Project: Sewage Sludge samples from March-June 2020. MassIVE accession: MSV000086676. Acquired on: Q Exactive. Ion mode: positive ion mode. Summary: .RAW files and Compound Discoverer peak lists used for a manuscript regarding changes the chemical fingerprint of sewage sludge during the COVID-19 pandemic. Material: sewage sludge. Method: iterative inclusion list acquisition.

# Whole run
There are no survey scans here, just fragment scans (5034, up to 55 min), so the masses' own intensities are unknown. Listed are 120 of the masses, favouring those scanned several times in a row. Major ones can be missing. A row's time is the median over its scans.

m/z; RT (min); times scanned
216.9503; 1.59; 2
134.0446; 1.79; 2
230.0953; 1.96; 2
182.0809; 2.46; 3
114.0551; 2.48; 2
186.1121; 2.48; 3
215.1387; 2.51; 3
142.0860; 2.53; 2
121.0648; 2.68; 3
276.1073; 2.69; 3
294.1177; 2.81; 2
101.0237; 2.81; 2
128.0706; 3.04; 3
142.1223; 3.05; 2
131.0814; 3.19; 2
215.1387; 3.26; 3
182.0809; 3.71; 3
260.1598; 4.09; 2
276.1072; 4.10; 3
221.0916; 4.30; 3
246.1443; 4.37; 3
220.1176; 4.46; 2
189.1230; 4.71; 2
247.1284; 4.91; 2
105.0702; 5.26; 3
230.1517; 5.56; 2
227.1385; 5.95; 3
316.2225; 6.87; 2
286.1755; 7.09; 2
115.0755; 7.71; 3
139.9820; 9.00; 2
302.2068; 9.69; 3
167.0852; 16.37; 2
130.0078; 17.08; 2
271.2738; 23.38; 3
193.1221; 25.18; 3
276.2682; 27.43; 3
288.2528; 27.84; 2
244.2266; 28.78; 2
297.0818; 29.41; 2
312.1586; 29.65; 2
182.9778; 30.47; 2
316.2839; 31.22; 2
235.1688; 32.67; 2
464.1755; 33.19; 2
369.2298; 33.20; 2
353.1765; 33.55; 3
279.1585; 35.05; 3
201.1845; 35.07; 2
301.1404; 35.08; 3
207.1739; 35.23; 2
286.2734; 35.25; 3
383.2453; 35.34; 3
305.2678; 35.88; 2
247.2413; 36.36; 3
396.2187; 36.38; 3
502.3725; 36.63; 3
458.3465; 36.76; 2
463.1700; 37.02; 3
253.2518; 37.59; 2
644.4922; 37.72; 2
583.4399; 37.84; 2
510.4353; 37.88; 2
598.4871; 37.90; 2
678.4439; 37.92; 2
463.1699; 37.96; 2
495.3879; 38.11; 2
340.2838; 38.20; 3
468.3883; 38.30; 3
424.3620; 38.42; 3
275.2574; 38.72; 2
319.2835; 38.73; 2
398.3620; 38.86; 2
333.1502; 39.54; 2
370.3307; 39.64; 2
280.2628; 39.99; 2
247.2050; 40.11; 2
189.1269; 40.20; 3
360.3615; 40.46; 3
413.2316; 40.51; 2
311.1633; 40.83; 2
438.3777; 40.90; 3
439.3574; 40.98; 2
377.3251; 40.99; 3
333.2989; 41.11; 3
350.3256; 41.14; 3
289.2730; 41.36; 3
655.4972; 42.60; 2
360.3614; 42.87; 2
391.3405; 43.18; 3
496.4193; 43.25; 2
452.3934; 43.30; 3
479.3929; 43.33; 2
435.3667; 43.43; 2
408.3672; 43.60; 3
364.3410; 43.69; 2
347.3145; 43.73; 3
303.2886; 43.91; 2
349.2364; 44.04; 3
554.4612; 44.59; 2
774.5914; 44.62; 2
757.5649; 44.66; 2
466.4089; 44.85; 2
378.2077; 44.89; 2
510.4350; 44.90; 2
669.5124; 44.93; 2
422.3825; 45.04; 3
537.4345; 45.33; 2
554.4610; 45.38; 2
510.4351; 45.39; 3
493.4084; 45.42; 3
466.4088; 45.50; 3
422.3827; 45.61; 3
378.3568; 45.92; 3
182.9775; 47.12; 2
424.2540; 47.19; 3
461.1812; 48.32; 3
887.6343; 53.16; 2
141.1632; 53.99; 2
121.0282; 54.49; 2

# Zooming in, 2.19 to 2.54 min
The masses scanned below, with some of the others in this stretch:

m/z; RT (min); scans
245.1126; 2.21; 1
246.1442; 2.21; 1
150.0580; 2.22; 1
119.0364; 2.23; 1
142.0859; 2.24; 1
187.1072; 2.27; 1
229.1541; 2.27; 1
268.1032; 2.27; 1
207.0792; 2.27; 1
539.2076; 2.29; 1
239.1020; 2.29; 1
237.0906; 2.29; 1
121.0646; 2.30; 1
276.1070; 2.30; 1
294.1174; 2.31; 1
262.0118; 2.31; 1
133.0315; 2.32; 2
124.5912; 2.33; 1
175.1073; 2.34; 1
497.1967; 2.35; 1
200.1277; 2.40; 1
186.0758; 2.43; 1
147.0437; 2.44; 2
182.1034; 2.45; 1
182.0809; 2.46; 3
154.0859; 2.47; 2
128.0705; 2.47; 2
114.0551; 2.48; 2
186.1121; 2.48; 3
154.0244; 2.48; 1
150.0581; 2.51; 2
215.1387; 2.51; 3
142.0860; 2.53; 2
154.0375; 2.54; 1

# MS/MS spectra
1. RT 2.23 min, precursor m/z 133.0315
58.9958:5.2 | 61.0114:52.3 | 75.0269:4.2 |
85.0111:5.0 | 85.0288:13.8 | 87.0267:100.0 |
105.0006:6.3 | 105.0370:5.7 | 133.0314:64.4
Composition C5H9O2S+; not identified further. Class: Lactones. May be an in-source fragment.
Annotated peaks: 58.9958 C2H3S+ (loss of C3H6O2) | 61.0114 C2H5S+ (loss of C3H4O2) | 75.0269 C3H7S+ (loss of C2H2O2) | 85.0111 C4H5S+ (loss of CH4O2) | 85.0288 C4H5O2+ (loss of CH4S) | 87.0267 C4H7S+ (loss of CH2O2) | 105.0006 C3H5O2S+ (loss of C2H4) | 105.0370 C4H9OS+ (loss of CO) | 133.0314 C5H9O2S+ (precursor)

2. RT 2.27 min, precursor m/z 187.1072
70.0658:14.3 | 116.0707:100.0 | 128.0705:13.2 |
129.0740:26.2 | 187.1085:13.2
[M+H]+ of C8H14N2O3; probably Alanyl-proline, CC(N)C(=O)N1CCCC1C(=O)O or a near isomer. Class: Carboxylic acids and derivatives.
Annotated peaks: 70.0658 C4H8N+ | 116.0707 C5H10NO2+ (loss of C3H5NO) | 128.0705 C6H10NO2+ (loss of C2H5NO) | 187.1085 C8H15N2O3+ (precursor)

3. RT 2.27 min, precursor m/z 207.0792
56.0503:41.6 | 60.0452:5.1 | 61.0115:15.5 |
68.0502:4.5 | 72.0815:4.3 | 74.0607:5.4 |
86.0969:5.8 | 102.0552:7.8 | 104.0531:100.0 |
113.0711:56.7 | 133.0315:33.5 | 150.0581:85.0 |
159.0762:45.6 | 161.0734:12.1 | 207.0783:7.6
[M+H]+ of Glycyl-dl-methionine (C7H14N2O3S); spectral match. CSCCC(NC(=O)CN)C(=O)O. (Organic acids and derivatives > Carboxylic acids and derivatives).
Annotated peaks: 56.0503 C3H6N+ | 60.0452 C2H6NO+ | 61.0115 C2H5S+ | 68.0502 C4H6N+ | 72.0815 C4H10N+ | 74.0607 C3H8NO+ | 86.0969 C5H12N+ | 102.0552 C4H8NO2+ | 104.0531 C4H10NS+ | 113.0711 C5H9N2O+ (loss of C2H6O2S) | 133.0315 C5H9O2S+ (loss of C2H6N2O) | 150.0581 C5H12NO2S+ (loss of C2H3NO) | 159.0762 C6H11N2O3+ (loss of CH4S) | 207.0783 C7H15N2O3S+ (precursor)

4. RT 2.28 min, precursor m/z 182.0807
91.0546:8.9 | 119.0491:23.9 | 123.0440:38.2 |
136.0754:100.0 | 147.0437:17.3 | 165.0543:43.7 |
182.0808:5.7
Composition C9H12NO3+; not identified further. Class: Carboxylic acids and derivatives. May be an in-source fragment.
Annotated peaks: 91.0546 C7H7+ (loss of C2H5NO3) | 119.0491 C8H7O+ (loss of CH5NO2) | 123.0440 C7H7O2+ (loss of C2H5NO) | 136.0754 C8H10NO+ (loss of CH2O2) | 147.0437 C9H7O2+ (loss of H2O + NH3) | 165.0543 C9H9O3+ (loss of NH3) | 182.0808 C9H12NO3+ (precursor)

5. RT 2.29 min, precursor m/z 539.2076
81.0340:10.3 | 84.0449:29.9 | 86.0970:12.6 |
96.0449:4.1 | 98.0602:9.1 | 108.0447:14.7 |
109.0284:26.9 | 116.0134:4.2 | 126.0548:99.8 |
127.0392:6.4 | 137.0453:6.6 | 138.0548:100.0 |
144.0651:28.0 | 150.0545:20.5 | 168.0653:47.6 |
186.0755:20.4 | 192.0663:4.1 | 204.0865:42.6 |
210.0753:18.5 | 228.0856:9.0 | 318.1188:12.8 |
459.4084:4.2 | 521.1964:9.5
[M+H]+ of C21H34N2O14; probably (NAG)(DAM)-None, CC(=O)NC1C(OC2C(COC(C)=O)OC(O)C(NC(C)=O)C2OC(C)C(=O)O)OC(CO)C(O)C1O or a near isomer. Class: Organooxygen compounds.
Annotated peaks: 81.0340 C5H5O+ | 84.0449 C4H6NO+ | 86.0970 C5H12N+ | 96.0449 C5H6NO+ | 98.0602 C5H8NO+ | 108.0447 C6H6NO+ | 109.0284 C6H5O2+ | 126.0548 C6H8NO2+ | 127.0392 C6H7O3+ | 137.0453 C4H9O5+ | 138.0548 C7H8NO2+ | 144.0651 C6H10NO3+ | 150.0545 C8H8NO2+ | 168.0653 C8H10NO3+ | 186.0755 C8H12NO4+ | 192.0663 C10H10NO3+ | 204.0865 C8H14NO5+ | 318.1188 C13H20NO8+
Candidates for C21H34N2O14 [M+H]+, with the chance of each: (NAG)(DAM)-None, CC(=O)NC1C(OC2C(COC(C)=O)OC(O)C(NC(C)=O)C2OC(C)C(=O)O)OC(CO)C(O)C1O 46% | (DAG)(NAM)-None, CC(=O)NC1C(OC2C(CO)OC(O)C(NC(C)=O)C2OC(C)C(=O)O)OC(COC(C)=O)C(O)C1O 3% | not listed 51%

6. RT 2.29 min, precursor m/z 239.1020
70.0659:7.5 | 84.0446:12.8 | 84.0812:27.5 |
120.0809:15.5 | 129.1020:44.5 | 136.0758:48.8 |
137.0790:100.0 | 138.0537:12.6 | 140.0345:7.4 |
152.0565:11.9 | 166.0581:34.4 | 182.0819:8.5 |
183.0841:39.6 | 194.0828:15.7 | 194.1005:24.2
Composition C11H15N2O4+; not identified further. Some main peaks are unassigned, so the spectrum may be mixed.

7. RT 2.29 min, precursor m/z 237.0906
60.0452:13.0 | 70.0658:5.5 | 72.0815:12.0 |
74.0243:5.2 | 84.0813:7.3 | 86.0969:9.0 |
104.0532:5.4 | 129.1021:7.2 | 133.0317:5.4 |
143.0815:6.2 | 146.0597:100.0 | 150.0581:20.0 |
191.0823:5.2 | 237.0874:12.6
Best ion formula, uncertain: C8H17N2O4S+. This spectrum alone may not be enough to confirm it.

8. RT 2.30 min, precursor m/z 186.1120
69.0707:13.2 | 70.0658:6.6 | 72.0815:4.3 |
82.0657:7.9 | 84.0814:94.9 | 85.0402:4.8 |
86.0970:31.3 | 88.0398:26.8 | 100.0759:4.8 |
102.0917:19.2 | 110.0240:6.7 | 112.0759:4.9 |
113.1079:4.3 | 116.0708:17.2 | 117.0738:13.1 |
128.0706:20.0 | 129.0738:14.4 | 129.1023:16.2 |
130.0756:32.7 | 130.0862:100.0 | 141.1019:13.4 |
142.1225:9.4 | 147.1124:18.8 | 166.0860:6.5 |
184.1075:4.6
Likely formula C9H15NO3 ([M+H]+, ion C9H16NO3+).
Annotated peaks: 69.0707 C5H9+ | 70.0658 C4H8N+ | 72.0815 C4H10N+ | 82.0657 C5H8N+ | 84.0814 C5H10N+ | 86.0970 C5H12N+ | 88.0398 C3H6NO2+ (loss of C6H10O) | 100.0759 C5H10NO+ (loss of C4H6O2) | 102.0917 C5H12NO+ (loss of C4H4O2) | 112.0759 C6H10NO+ (loss of C3H6O2) | 116.0708 C5H10NO2+ (loss of C4H6O) | 128.0706 C6H10NO2+ (loss of C3H6O) | 130.0862 C6H12NO2+ (loss of C3H4O) | 142.1225 C8H16NO+ (loss of CO2)

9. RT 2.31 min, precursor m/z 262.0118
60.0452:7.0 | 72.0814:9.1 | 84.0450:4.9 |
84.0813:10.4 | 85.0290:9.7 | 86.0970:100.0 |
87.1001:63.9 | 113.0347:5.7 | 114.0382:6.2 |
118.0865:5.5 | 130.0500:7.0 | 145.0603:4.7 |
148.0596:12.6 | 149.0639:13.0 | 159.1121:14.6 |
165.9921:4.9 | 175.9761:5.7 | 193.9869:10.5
Small ions: 130.0500 C5H8NO3+, 113.0347 C4H5N2O2+, 85.0290 C4H5O2+.

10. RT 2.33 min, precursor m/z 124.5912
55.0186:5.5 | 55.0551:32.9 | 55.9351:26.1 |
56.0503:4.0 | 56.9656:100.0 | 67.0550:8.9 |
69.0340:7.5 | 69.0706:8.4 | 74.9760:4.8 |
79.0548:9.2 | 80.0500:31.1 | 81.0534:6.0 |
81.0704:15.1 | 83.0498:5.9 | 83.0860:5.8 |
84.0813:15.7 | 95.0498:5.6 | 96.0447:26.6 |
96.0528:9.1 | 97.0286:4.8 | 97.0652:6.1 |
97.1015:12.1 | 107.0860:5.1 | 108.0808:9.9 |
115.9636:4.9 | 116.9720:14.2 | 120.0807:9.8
No annotation.

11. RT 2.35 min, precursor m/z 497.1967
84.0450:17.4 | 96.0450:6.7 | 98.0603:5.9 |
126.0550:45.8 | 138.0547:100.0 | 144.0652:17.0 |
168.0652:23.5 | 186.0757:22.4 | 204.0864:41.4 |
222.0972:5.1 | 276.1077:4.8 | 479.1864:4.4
Putatively (NAG)(NAM)-None (C19H32N2O13, [M+H]+): CC(=O)NC1C(OC2C(CO)OC(O)C(NC(C)=O)C2OC(C)C(=O)O)OC(CO)C(O)C1O.
Annotated peaks: 84.0450 C4H6NO+ | 98.0603 C5H8NO+ | 126.0550 C6H8NO2+ | 138.0547 C7H8NO2+ | 144.0652 C6H10NO3+ | 168.0652 C8H10NO3+ | 186.0757 C8H12NO4+ | 204.0864 C8H14NO5+ HexNAc oxonium | 276.1077 C11H18NO7+

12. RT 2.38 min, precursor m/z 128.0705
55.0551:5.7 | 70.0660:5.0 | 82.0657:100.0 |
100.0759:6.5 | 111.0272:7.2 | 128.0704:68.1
Composition C6H10NO2+; not identified further.
Annotated peaks: 55.0551 C4H7+ (loss of C2H3NO2) | 70.0660 C4H8N+ (loss of C2H2O2) | 82.0657 C5H8N+ (loss of CH2O2) | 100.0759 C5H10NO+ (loss of CO) | 128.0704 C6H10NO2+ (precursor)
Candidates, with the chance of each: O=C(O)C1=NCCCC1 as [M+H]+ 16% | Isoguvacine, O=C(O)C1=CCNCC1 as [M+H]+ 7% | O=C(O)C1CCC(O)CN1 as [M+H-H2O]+ 4% | 4-Methylene-proline, C=C1CNC(C(=O)O)C1 as [M+H]+ 4% | not listed 69%

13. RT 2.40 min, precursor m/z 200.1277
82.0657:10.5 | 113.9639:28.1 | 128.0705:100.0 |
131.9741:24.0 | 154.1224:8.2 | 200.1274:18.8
Composition C10H18NO3+; not identified further.
Annotated peaks: 82.0657 C5H8N+ | 128.0705 C6H10NO2+ (loss of C4H8O) | 154.1224 C9H16NO+ (loss of CH2O2) | 200.1274 C10H18NO3+ (precursor)

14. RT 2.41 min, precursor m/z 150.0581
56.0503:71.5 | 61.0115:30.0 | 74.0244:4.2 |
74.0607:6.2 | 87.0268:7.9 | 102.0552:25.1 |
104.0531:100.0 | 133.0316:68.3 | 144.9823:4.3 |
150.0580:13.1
[M+H]+ of Methionine (C5H11NO2S); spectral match. C(N)(CCSC)C(=O)O.
Annotated peaks: 56.0503 C3H6N+ (loss of C2H6O2S) | 61.0115 C2H5S+ (loss of C3H7NO2) | 74.0244 C2H4NO2+ (loss of C3H8S) | 74.0607 C3H8NO+ (loss of C2H4OS) | 87.0268 C4H7S+ (loss of CH5NO2) | 102.0552 C4H8NO2+ (loss of CH4S) | 104.0531 C4H10NS+ (loss of CH2O2) | 133.0316 C5H9O2S+ (loss of NH3) | 150.0580 C5H12NO2S+ (precursor)

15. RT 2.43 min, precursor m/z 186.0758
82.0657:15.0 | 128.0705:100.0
Composition C8H12NO4+; not identified further.
Annotated peaks: 82.0657 C5H8N+ | 128.0705 C6H10NO2+ (loss of C2H2O2)

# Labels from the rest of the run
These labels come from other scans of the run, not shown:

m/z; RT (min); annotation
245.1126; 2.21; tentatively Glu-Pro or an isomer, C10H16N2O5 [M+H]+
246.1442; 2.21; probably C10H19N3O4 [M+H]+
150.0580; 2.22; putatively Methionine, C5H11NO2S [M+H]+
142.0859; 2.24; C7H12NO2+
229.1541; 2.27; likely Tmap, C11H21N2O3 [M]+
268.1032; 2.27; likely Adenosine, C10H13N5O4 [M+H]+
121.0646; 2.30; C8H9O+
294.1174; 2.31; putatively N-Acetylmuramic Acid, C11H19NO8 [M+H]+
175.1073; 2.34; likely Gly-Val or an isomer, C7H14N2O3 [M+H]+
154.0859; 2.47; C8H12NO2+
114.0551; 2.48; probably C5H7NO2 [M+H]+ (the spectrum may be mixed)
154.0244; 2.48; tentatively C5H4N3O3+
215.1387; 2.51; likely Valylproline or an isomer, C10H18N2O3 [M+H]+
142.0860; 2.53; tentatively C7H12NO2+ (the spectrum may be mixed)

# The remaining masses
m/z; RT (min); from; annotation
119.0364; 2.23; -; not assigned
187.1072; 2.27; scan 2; likely Alanyl-proline or an isomer, C8H14N2O3 [M+H]+
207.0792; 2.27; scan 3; putatively Glycyl-dl-methionine, C7H14N2O3S [M+H]+
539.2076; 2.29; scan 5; likely (NAG)(DAM)-None or an isomer, C21H34N2O14 [M+H]+
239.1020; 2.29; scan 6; probably C11H15N2O4+ (the spectrum may be mixed)
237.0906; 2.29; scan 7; tentatively C8H17N2O4S+
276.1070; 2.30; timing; probably [M+H-H2O]+ of the molecule that gives 294.1174 (putatively N-Acetylmuramic Acid)
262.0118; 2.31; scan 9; not assigned
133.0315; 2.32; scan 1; C5H9O2S+
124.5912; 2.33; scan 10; not assigned
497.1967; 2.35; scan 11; putatively (NAG)(NAM)-None, C19H32N2O13 [M+H]+
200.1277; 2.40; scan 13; C10H18NO3+
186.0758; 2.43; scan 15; C8H12NO4+
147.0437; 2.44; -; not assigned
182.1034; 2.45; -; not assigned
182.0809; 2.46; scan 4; C9H12NO3+
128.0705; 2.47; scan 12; C6H10NO2+
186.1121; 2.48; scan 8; probably C9H15NO3 [M+H]+
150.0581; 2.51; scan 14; putatively Methionine, C5H11NO2S [M+H]+
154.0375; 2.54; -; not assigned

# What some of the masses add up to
- At 2.31 min, 2 masses probably come from one molecule, putatively N-Acetylmuramic Acid (C11H19NO8): 294.1174 [M+H]+ and 276.1070 [M+H-H2O]+.